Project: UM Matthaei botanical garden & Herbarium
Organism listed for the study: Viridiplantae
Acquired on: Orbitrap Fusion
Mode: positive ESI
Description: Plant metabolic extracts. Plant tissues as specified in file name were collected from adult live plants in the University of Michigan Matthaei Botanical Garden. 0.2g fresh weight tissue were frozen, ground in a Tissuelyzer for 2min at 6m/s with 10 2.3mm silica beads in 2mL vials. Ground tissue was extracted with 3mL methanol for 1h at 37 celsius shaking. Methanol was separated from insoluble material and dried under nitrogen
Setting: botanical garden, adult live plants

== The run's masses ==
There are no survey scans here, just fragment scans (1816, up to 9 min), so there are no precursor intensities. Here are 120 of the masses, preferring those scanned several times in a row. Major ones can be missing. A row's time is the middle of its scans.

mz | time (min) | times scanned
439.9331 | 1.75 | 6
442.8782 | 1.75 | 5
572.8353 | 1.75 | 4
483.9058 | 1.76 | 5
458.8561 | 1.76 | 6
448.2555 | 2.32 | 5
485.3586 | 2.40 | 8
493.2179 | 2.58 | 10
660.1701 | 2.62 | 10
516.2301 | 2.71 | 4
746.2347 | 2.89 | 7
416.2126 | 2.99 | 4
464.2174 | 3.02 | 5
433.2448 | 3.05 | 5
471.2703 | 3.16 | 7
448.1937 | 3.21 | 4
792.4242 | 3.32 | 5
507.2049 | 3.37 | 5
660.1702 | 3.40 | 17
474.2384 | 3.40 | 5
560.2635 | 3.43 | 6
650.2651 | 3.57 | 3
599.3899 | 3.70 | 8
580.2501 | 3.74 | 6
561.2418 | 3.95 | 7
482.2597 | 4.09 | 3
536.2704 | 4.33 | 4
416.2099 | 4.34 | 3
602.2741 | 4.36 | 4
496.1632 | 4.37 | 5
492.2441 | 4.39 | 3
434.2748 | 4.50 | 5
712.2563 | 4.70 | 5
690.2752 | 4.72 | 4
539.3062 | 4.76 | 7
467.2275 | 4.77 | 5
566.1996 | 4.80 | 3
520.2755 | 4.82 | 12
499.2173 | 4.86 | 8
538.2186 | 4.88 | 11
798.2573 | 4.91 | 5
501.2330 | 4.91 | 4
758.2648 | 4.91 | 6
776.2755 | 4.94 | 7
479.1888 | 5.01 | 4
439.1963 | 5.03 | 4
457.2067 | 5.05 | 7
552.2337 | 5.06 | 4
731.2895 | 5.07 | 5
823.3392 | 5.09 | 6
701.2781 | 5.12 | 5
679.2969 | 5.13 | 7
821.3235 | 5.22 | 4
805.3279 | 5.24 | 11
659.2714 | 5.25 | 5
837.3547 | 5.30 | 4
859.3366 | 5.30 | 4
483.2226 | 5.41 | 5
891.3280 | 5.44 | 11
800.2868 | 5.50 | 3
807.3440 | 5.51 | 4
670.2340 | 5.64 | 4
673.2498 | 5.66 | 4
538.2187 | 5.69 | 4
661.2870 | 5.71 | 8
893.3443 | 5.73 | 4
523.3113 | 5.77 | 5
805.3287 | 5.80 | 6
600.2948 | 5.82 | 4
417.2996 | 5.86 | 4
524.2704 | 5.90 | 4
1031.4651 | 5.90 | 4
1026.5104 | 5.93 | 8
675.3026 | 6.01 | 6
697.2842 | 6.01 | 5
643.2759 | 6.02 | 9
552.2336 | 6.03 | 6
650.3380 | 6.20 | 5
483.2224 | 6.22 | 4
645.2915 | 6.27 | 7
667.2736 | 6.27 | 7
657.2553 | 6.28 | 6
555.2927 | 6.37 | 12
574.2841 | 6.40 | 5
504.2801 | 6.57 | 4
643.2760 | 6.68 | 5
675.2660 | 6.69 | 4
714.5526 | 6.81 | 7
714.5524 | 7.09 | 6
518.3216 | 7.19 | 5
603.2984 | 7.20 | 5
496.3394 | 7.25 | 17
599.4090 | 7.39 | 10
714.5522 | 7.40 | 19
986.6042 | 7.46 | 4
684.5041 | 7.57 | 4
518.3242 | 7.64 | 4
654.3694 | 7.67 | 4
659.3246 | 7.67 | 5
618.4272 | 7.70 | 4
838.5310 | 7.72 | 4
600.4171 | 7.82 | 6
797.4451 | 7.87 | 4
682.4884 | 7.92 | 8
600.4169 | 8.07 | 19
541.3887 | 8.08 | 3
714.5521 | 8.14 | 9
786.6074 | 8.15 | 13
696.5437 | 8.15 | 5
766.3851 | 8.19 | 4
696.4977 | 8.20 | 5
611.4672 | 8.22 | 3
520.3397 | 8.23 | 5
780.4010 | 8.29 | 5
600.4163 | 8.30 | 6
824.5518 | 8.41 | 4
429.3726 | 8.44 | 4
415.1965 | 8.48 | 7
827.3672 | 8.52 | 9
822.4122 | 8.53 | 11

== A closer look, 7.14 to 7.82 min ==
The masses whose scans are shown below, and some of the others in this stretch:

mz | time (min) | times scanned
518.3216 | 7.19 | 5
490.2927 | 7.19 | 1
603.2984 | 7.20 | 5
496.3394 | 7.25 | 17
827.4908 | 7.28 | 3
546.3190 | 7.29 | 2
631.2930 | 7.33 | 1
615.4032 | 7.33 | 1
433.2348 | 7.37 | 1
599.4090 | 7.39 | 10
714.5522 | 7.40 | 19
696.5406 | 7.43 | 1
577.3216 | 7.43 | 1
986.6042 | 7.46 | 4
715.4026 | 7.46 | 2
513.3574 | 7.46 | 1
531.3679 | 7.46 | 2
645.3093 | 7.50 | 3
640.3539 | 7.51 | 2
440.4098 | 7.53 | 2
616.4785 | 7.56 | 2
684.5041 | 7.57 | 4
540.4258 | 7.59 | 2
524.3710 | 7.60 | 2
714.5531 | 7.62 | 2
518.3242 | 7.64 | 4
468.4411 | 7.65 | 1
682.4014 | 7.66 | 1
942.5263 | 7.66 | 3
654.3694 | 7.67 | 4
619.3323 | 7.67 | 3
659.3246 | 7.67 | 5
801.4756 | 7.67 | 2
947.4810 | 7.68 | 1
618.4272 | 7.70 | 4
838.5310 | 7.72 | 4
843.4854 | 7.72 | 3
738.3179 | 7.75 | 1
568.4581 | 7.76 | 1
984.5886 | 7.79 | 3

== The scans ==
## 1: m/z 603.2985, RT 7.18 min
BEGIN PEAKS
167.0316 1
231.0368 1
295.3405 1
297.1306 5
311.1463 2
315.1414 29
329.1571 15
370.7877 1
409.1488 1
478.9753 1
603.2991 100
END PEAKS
C27H48NaO13+; most likely C27H48O13 as [M+Na]+. No structure assigned. (p = 0.99).
Annotated peaks:
  167.0316 = C6H8NaO4+
  297.1306 = C13H22NaO6+
  311.1463 = C14H24NaO6+
  315.1414 = C13H24NaO7+
  329.1571 = C14H26NaO7+
  603.2991 = C27H48NaO13+ (precursor)

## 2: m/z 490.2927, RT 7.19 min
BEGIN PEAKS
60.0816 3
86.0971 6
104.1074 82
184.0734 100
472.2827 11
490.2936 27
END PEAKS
LPC 16:3, C24H44NO7P, [M+H]+; lysophosphatidylcholine by its class-specific fragments. Double-bond position and branching are not determined.
Annotated peaks:
  86.0971 = C5H12N+
  104.1074 = C5H14NO+
  184.0734 = C5H15NO4P+
  472.2827 = C24H43NO6P+ (H2O lost)
  490.2936 = C24H45NO7P+ (precursor)

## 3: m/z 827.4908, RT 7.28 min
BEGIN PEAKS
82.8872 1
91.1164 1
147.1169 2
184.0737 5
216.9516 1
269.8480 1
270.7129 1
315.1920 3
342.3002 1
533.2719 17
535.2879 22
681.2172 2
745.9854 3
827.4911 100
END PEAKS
Best ion formula, uncertain: C45H72NaO12+. (p = 0.70).
Annotated peaks:
  147.1169 = C11H15+
  533.2719 = C27H42NaO9+
  535.2879 = C27H44NaO9+
  827.4911 = C45H72NaO12+ (precursor)
Chance of each structure for C45H72O12 [M+Na]+:
  0.13 CCC=CCC1C(=O)C=CC1CCCCCCCC(=O)OCC(COC1OC(CO)C(O)C(O)C1O)OC(=O)CCCCCCCC1C=CC(=O)C1CCCCC (in silico)
  0.87 other

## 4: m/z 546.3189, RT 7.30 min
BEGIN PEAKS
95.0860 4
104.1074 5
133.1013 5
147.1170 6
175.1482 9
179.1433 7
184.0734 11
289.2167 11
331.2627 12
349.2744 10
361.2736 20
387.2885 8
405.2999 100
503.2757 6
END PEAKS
Composition C27H49NO8P+; not identified further. (p = 0.99). Likely class: Glycerophospholipids.
Annotated peaks:
  104.1074 = C5H14NO+
  133.1013 = C10H13+
  147.1170 = C11H15+
  175.1482 = C13H19+
  179.1433 = C12H19O+
  184.0734 = C5H15NO4P+
  289.2167 = C19H29O2+
  331.2627 = C22H35O2+
  349.2744 = C22H37O3+
  361.2736 = C23H37O3+
  387.2885 = C25H39O3+
  405.2999 = C25H41O4+
  503.2757 = C25H44O8P+ (C2H5N lost)

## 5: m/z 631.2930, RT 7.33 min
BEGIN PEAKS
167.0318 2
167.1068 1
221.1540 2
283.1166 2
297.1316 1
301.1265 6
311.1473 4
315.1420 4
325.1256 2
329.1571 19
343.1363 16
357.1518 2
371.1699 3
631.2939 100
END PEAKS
C28H48NaO14+; most likely C28H48O14 as [M+Na]+. No structure assigned. (p = 0.94).
Annotated peaks:
  167.0318 = C6H8NaO4+
  167.1068 = C10H15O2+
  221.1540 = C14H21O2+
  283.1166 = C12H20NaO6+
  297.1316 = C13H22NaO6+
  301.1265 = C12H22NaO7+
  311.1473 = C14H24NaO6+
  315.1420 = C13H24NaO7+
  325.1256 = C14H22NaO7+
  329.1571 = C14H26NaO7+
  343.1363 = C14H24NaO8+
  357.1518 = C15H26NaO8+
  371.1699 = C18H27O8+
  631.2939 = C28H48NaO14+ (precursor)

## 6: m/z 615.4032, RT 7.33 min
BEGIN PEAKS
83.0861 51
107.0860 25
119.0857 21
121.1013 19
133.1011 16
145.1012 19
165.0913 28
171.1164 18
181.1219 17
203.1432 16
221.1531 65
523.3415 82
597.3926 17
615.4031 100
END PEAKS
Best ion formula, uncertain: C40H55O5+. (p = 0.67).
Annotated peaks:
  83.0861 = C6H11+
  107.0860 = C8H11+
  119.0857 = C9H11+
  121.1013 = C9H13+
  133.1011 = C10H13+
  145.1012 = C11H13+
  165.0913 = C10H13O2+
  171.1164 = C13H15+
  181.1219 = C11H17O2+
  203.1432 = C14H19O+
  221.1531 = C14H21O2+
  523.3415 = C33H47O5+ (C7H8 lost)
  597.3926 = C40H53O4+ (H2O lost)
  615.4031 = C40H55O5+ (precursor)

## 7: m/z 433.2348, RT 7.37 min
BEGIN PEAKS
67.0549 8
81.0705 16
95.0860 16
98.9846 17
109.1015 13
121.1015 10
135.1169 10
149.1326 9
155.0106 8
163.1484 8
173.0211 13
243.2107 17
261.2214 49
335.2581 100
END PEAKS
C21H38O7P+; most likely C21H37O7P as [M+H]+. No structure assigned. (p = 0.91). Likely class: Glycerophospholipids.
Annotated peaks:
  67.0549 = C5H7+
  81.0705 = C6H9+
  95.0860 = C7H11+
  98.9846 = H4O4P+
  109.1015 = C8H13+
  121.1015 = C9H13+
  135.1169 = C10H15+
  149.1326 = C11H17+
  155.0106 = C3H8O5P+
  163.1484 = C12H19+
  173.0211 = C3H10O6P+
  243.2107 = C18H27+
  261.2214 = C18H29O+
  335.2581 = C21H35O3+ (H3PO4 lost)

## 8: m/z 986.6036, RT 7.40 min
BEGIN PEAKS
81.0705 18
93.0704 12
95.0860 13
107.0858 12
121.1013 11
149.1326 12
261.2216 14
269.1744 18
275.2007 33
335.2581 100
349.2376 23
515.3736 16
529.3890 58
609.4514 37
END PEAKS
Small ions: 149.1326 C11H17+, 121.1013 C9H13+, 107.0858 C8H11+, 95.0860 C7H11+, 93.0704 C7H9+, 81.0705 C6H9+. Formula: undetermined. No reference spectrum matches.

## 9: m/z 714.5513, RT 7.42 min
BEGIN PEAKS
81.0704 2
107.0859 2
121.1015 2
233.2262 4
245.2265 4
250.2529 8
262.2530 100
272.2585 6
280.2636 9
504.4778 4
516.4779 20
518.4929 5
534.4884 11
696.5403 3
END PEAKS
A weak lead: HexCer 34:2;O3, C40H75NO9, [M+H]+. (p = 0.63).
Annotated peaks:
  233.2262 = C17H29+
  245.2265 = C18H29+
  250.2529 = C17H32N+
  262.2530 = C18H32N+
  272.2585 = C16H34NO2+
  280.2636 = C18H34NO+
  516.4779 = C34H62NO2+
  518.4929 = C34H64NO2+
  534.4884 = C34H64NO3+

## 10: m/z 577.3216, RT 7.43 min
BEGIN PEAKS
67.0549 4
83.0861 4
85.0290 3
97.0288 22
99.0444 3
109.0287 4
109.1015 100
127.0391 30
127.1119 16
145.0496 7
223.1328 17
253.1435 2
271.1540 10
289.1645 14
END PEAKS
Composition C28H49O12+; not identified further. (p = 0.99).
Annotated peaks:
  67.0549 = C5H7+
  83.0861 = C6H11+
  97.0288 = C5H5O2+
  109.0287 = C6H5O2+
  109.1015 = C8H13+
  127.0391 = C6H7O3+
  127.1119 = C8H15O+
  145.0496 = C6H9O4+
  223.1328 = C13H19O3+
  271.1540 = C14H23O5+
  289.1645 = C14H25O6+

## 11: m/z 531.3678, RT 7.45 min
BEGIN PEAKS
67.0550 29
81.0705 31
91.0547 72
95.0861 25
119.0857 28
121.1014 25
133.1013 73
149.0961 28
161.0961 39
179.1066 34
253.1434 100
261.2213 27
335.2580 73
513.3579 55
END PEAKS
Composition C32H51O6+; not identified further. (p = 0.96).
Annotated peaks:
  67.0550 = C5H7+
  81.0705 = C6H9+
  91.0547 = C7H7+
  95.0861 = C7H11+
  119.0857 = C9H11+
  121.1014 = C9H13+
  133.1013 = C10H13+
  149.0961 = C10H13O+
  161.0961 = C11H13O+
  179.1066 = C11H15O2+
  253.1434 = C14H21O4+
  261.2213 = C18H29O+
  335.2580 = C21H35O3+
  513.3579 = C32H49O5+ (H2O lost)

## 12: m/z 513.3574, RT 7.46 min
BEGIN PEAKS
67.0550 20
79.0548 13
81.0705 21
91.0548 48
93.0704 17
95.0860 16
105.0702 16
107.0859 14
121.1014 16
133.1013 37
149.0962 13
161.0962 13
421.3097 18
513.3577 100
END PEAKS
Composition C32H49O5+; not identified further. (p = 0.99).
Annotated peaks:
  67.0550 = C5H7+
  79.0548 = C6H7+
  81.0705 = C6H9+
  91.0548 = C7H7+
  93.0704 = C7H9+
  95.0860 = C7H11+
  105.0702 = C8H9+
  107.0859 = C8H11+
  121.1014 = C9H13+
  133.1013 = C10H13+
  149.0962 = C10H13O+
  161.0962 = C11H13O+
  421.3097 = C29H41O2+ (C3H8O3 lost)
  513.3577 = C32H49O5+ (precursor)

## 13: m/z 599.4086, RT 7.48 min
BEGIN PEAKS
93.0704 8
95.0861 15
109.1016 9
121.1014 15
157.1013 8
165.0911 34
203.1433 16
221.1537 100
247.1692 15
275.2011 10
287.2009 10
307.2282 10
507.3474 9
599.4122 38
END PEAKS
Best ion formula, uncertain: C40H55O4+. (p = 0.81).
Annotated peaks:
  93.0704 = C7H9+
  95.0861 = C7H11+
  109.1016 = C8H13+
  121.1014 = C9H13+
  157.1013 = C12H13+
  165.0911 = C10H13O2+
  203.1433 = C14H19O+
  221.1537 = C14H21O2+
  247.1692 = C16H23O2+
  275.2011 = C18H27O2+
  287.2009 = C19H27O2+
  307.2282 = C19H31O3+
  507.3474 = C33H47O4+ (C7H8 lost)
  599.4122 = C40H55O4+ (precursor)

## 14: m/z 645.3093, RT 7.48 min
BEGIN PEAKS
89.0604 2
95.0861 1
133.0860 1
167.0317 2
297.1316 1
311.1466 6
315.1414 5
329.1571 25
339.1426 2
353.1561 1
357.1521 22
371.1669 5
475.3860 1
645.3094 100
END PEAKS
[M+Na]+ of C29H50O14; a weak lead is CCC(C)CCCC(=O)OC1C(OC2(CO)OC(COC(C)=O)C(O)C2O)OC(CO)C(O)C1OC(=O)CCCC(C)C or something close to it. (p = 0.51). Likely class: Saccharolipids.
Annotated peaks:
  89.0604 = C4H9O2+
  167.0317 = C6H8NaO4+
  311.1466 = C14H24NaO6+
  315.1414 = C13H24NaO7+
  329.1571 = C14H26NaO7+
  339.1426 = C15H24NaO7+
  357.1521 = C15H26NaO8+
  371.1669 = C16H28NaO8+
  645.3094 = C29H50NaO14+ (precursor)
Chance of each structure for C29H50O14 [M+Na]+:
  0.16 CCC(C)CCCC(=O)OC1C(OC2(CO)OC(COC(C)=O)C(O)C2O)OC(CO)C(O)C1OC(=O)CCCC(C)C
  0.84 other

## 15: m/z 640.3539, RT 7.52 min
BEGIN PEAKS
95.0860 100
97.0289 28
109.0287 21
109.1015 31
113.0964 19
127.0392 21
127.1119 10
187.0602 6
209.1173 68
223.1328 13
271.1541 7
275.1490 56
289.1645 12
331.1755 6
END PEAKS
Comes out with scan 14, and together they fit one molecule, C29H50O14, as [M+Na]+ there and [M+NH4]+ here. [M+NH4]+ of C29H50O14; a weak lead is CCC(C)CCCC(=O)OC1C(OC2(CO)OC(COC(C)=O)C(O)C2O)OC(CO)C(O)C1OC(=O)CCCC(C)C or something close to it. (p = 0.52). Likely class: Saccharolipids.
Annotated peaks:
  95.0860 = C7H11+
  97.0289 = C5H5O2+
  109.0287 = C6H5O2+
  109.1015 = C8H13+
  113.0964 = C7H13O+
  127.0392 = C6H7O3+
  127.1119 = C8H15O+
  187.0602 = C8H11O5+
  209.1173 = C12H17O3+
  223.1328 = C13H19O3+
  271.1541 = C14H23O5+
  275.1490 = C13H23O6+
  289.1645 = C14H25O6+
  331.1755 = C16H27O7+

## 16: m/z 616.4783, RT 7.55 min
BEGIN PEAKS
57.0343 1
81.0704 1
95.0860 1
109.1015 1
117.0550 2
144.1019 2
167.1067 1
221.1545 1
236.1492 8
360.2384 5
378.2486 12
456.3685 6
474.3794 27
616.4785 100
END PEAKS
Best ion formula, uncertain: C34H66NO8+.
Annotated peaks:
  117.0550 = C5H9O3+
  144.1019 = C7H14NO2+
  236.1492 = C10H22NO5+
  360.2384 = C18H34NO6+
  378.2486 = C18H36NO7+
  456.3685 = C26H50NO5+
  474.3794 = C26H52NO6+
  616.4785 = C34H66NO8+ (precursor)

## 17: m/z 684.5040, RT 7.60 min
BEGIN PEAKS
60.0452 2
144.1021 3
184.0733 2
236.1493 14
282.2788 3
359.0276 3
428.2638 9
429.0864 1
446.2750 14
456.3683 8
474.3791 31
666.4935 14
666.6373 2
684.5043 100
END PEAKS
Formula C38H69NO9 ([M+H]+), rings plus double bonds: 5. No structure assigned.
Annotated peaks:
  60.0452 = C2H6NO+
  144.1021 = C7H14NO2+
  236.1493 = C10H22NO5+
  282.2788 = C18H36NO+
  428.2638 = C22H38NO7+
  446.2750 = C22H40NO8+
  456.3683 = C26H50NO5+
  474.3791 = C26H52NO6+
  666.4935 = C38H68NO8+ (H2O lost)
  684.5043 = C38H70NO9+ (precursor)

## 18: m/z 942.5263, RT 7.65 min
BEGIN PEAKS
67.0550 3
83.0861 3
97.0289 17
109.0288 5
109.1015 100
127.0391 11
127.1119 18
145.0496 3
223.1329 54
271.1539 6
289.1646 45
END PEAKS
C44H80NO20+; most likely C44H76O20 as [M+NH4]+. No structure assigned. (p = 0.99).
Annotated peaks:
  97.0289 = C5H5O2+
  109.0288 = C6H5O2+
  109.1015 = C8H13+
  127.0391 = C6H7O3+
  127.1119 = C8H15O+
  223.1329 = C13H19O3+
  271.1539 = C14H23O5+
  289.1646 = C14H25O6+

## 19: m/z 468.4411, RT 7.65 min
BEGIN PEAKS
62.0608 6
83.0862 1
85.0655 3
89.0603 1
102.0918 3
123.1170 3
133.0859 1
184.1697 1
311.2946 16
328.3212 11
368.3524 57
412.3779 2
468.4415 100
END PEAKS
[M+H]+ of C29H57NO3; probably CCCCCCCCCCCCCCCCCC(=O)OCCN1C(C)(C)CC(O)CC1(C)C or a near isomer. (p = 0.71). Likely class: Fatty Acyls.
Annotated peaks:
  62.0608 = C2H8NO+
  85.0655 = C5H9O+
  102.0918 = C5H12NO+
  123.1170 = C9H15+
  311.2946 = C20H39O2+
  328.3212 = C20H42NO2+
  368.3524 = C23H46NO2+
  468.4415 = C29H58NO3+ (precursor)

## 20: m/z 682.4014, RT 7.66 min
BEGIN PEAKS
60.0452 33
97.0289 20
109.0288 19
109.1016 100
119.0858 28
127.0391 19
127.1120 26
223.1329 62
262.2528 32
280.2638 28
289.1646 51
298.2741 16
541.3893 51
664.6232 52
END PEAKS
Composition C32H60NO14+; not identified further. (p = 0.99).
Annotated peaks:
  97.0289 = C5H5O2+
  109.0288 = C6H5O2+
  109.1016 = C8H13+
  119.0858 = C9H11+
  127.0391 = C6H7O3+
  127.1120 = C8H15O+
  223.1329 = C13H19O3+
  262.2528 = C18H32N+
  280.2638 = C18H34NO+
  289.1646 = C14H25O6+
  298.2741 = C18H36NO2+

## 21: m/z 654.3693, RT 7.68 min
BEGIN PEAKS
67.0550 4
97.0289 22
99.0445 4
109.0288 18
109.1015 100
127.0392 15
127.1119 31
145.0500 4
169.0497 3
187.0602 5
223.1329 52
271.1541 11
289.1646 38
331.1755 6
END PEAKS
[M+NH4]+ of C30H52O14; a weak lead is CCC(C)CCCC(=O)OC1C(OC2(CO)OC(COC(C)=O)C(O)C2O)OC(CO)C(O)C1OC(=O)CCCC(C)CC or something close to it. (p = 0.52). Likely class: Saccharolipids.
Annotated peaks:
  67.0550 = C5H7+
  97.0289 = C5H5O2+
  109.0288 = C6H5O2+
  109.1015 = C8H13+
  127.0392 = C6H7O3+
  127.1119 = C8H15O+
  187.0602 = C8H11O5+
  223.1329 = C13H19O3+
  271.1541 = C14H23O5+
  289.1646 = C14H25O6+
  331.1755 = C16H27O7+
Chance of each structure for C30H52O14 [M+NH4]+:
  0.13 CCC(C)CCCC(=O)OC1C(OC2(CO)OC(COC(C)=O)C(O)C2O)OC(CO)C(O)C1OC(=O)CCCC(C)CC
  0.87 other

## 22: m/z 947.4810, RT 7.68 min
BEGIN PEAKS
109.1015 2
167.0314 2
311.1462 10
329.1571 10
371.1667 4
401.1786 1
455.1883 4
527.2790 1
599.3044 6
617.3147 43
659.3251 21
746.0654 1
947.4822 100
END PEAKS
Appears at about the same time as scan 18, and the two masses fit one molecule, C44H76O20, as [M+NH4]+ there and [M+Na]+ here. So this ion is probably C44H76NaO20+.
Annotated peaks:
  311.1462 = C14H24NaO6+
  329.1571 = C14H26NaO7+
  455.1883 = C20H32NaO10+
  599.3044 = C28H48NaO12+
  617.3147 = C28H50NaO13+
  659.3251 = C30H52NaO14+
  947.4822 = C44H76NaO20+ (precursor)

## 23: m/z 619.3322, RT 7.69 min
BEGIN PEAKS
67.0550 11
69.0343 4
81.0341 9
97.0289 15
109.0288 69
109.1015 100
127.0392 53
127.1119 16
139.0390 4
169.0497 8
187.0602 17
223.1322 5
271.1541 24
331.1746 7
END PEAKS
Comes out with scan 21, and together they fit one molecule, C30H52O14, as [M+NH4]+ there and [M+H-H2O]+ here. [M+H-H2O]+ of C30H52O14; a weak lead is CCC(C)CCCC(=O)OC1C(OC2(CO)OC(COC(C)=O)C(O)C2O)OC(CO)C(O)C1OC(=O)CCCC(C)CC or something close to it. (p = 0.52).
Annotated peaks:
  67.0550 = C5H7+
  81.0341 = C5H5O+
  97.0289 = C5H5O2+
  109.0288 = C6H5O2+
  109.1015 = C8H13+
  127.0392 = C6H7O3+
  127.1119 = C8H15O+
  169.0497 = C8H9O4+
  187.0602 = C8H11O5+
  223.1322 = C13H19O3+
  271.1541 = C14H23O5+
  331.1746 = C16H27O7+

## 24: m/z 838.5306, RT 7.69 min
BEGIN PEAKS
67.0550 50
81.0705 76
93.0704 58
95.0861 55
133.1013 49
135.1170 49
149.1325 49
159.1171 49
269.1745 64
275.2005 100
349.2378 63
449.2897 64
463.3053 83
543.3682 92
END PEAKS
Best ion formula, uncertain: C45H76NO13+. (p = 0.51).
Annotated peaks:
  67.0550 = C5H7+
  81.0705 = C6H9+
  93.0704 = C7H9+
  95.0861 = C7H11+
  133.1013 = C10H13+
  135.1170 = C10H15+
  149.1325 = C11H17+
  159.1171 = C12H15+
  269.1745 = C15H25O4+
  275.2005 = C18H27O2+
  349.2378 = C21H33O4+
  449.2897 = C26H41O6+
  463.3053 = C27H43O6+
  543.3682 = C33H51O6+

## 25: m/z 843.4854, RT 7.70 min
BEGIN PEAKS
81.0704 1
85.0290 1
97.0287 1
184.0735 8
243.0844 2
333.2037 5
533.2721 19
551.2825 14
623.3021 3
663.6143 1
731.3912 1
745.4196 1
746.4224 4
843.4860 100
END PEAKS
Small ions: 97.0287 C5H5O2+, 85.0290 C4H5O2+, 81.0704 C6H9+. Formula: undetermined. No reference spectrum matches.

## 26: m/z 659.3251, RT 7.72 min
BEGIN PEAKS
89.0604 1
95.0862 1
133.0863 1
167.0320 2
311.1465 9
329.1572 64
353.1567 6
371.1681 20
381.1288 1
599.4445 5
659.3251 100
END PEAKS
Appears at about the same time as scan 21, and together they fit one molecule, C30H52O14, as [M+NH4]+ there and [M+Na]+ here. That would make the ion C30H52NaO14+.
Annotated peaks:
  311.1465 = C14H24NaO6+
  329.1572 = C14H26NaO7+
  353.1567 = C16H26NaO7+
  371.1681 = C16H28NaO8+
  659.3251 = C30H52NaO14+ (precursor)

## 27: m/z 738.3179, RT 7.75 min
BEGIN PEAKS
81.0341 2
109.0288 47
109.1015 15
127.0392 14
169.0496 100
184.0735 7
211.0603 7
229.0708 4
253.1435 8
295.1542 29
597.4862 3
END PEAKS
C32H52NO18+; most likely C32H48O18 as [M+NH4]+. No structure assigned. (p = 0.99).
Annotated peaks:
  109.0288 = C6H5O2+
  109.1015 = C8H13+
  127.0392 = C6H7O3+
  169.0496 = C8H9O4+
  211.0603 = C10H11O5+
  253.1435 = C14H21O4+
  295.1542 = C16H23O5+

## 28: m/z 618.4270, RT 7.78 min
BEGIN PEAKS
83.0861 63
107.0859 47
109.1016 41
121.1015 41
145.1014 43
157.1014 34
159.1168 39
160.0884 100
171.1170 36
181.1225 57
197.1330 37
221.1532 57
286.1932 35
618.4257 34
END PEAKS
Small ions: 171.1170 C13H15+, 159.1168 C12H15+, 157.1014 C12H13+, 145.1014 C11H13+, 121.1015 C9H13+, 109.1016 C8H13+, 107.0859 C8H11+, 83.0861 C6H11+. Tentative formulas, best first: C36H61NO5P+, score 0.09. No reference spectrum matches.

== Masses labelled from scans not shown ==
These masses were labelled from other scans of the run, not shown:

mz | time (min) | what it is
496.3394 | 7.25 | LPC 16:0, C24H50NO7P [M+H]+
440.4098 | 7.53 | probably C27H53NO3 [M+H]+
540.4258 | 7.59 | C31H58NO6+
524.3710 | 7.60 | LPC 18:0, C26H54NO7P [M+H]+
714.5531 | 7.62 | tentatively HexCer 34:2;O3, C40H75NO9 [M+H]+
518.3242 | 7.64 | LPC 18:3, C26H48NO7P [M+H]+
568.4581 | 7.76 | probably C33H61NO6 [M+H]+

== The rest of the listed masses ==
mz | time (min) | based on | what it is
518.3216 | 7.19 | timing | probably [M+Na]+ of the molecule that gives 496.3394 (LPC 16:0)
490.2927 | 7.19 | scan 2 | LPC 16:3, C24H44NO7P [M+H]+
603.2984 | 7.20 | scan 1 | probably C27H48O13 [M+Na]+
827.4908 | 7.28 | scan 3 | tentatively C45H72NaO12+
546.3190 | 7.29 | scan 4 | C27H49NO8P+
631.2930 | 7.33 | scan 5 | probably C28H48O14 [M+Na]+
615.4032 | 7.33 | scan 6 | tentatively C40H55O5+
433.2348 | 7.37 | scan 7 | probably C21H37O7P [M+H]+
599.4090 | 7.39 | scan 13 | tentatively C40H55O4+
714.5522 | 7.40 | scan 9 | tentatively HexCer 34:2;O3, C40H75NO9 [M+H]+
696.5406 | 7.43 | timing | probably [M+H-H2O]+ of the molecule that gives 714.5522 (tentatively HexCer 34:2;O3)
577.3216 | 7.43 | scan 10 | C28H49O12+
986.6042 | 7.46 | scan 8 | unknown
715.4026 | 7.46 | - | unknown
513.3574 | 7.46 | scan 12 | C32H49O5+
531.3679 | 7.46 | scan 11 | C32H51O6+
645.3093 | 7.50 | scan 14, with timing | probably [M+Na]+ of the molecule that gives 640.3539 (C29H50O14)
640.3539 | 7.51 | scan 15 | tentatively CCC(C)CCCC(=O)OC1C(OC2(CO)OC(COC(C)=O)C(O)C2O)OC(CO)C(O)C1OC(=O)CCCC(C)C or an isomer, C29H50O14 [M+NH4]+
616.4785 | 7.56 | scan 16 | tentatively C34H66NO8+
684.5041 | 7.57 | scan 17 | probably C38H69NO9 [M+H]+
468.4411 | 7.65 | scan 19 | likely CCCCCCCCCCCCCCCCCC(=O)OCCN1C(C)(C)CC(O)CC1(C)C or an isomer, C29H57NO3 [M+H]+, usually a lab contaminant
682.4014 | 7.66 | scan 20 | C32H60NO14+
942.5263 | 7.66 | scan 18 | probably C44H76O20 [M+NH4]+
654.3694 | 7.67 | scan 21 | tentatively CCC(C)CCCC(=O)OC1C(OC2(CO)OC(COC(C)=O)C(O)C2O)OC(CO)C(O)C1OC(=O)CCCC(C)CC or an isomer, C30H52O14 [M+NH4]+
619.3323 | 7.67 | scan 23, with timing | probably [M+H-H2O]+ of the molecule that gives 654.3694 (C30H52O14)
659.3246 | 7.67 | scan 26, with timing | probably [M+Na]+ of the molecule that gives 654.3694 (C30H52O14)
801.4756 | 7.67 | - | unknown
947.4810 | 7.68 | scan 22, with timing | probably [M+Na]+ of the molecule that gives 942.5263 (C44H76O20)
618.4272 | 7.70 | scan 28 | unknown
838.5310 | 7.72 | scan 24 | tentatively C45H76NO13+
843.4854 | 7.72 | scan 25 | unknown
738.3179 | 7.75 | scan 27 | probably C32H48O18 [M+NH4]+
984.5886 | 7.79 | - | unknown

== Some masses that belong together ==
- At 7.25 min, 2 masses probably come from one molecule, LPC 16:0 (C24H50NO7P): 496.3394 [M+H]+ and 518.3216 [M+Na]+.
- At 7.40 min, 2 masses probably come from one molecule, tentatively HexCer 34:2;O3 (C40H75NO9): 714.5522 [M+H]+ and 696.5406 [M+H-H2O]+.
- At 7.51 min, 2 masses probably come from one molecule, tentatively CCC(C)CCCC(=O)OC1C(OC2(CO)OC(COC(C)=O)C(O)C2O)OC(CO)C(O)C1OC(=O)CCCC(C)C or an isomer (C29H50O14): 640.3539 [M+NH4]+ and 645.3093 [M+Na]+.
- At 7.66 min, 2 masses probably come from one molecule, C44H76O20: 942.5263 [M+NH4]+ and 947.4810 [M+Na]+.
- At 7.67 min, 3 masses probably come from one molecule, tentatively CCC(C)CCCC(=O)OC1C(OC2(CO)OC(COC(C)=O)C(O)C2O)OC(CO)C(O)C1OC(=O)CCCC(C)CC or an isomer (C30H52O14): 654.3694 [M+NH4]+, 659.3246 [M+Na]+ and 619.3323 [M+H-H2O]+.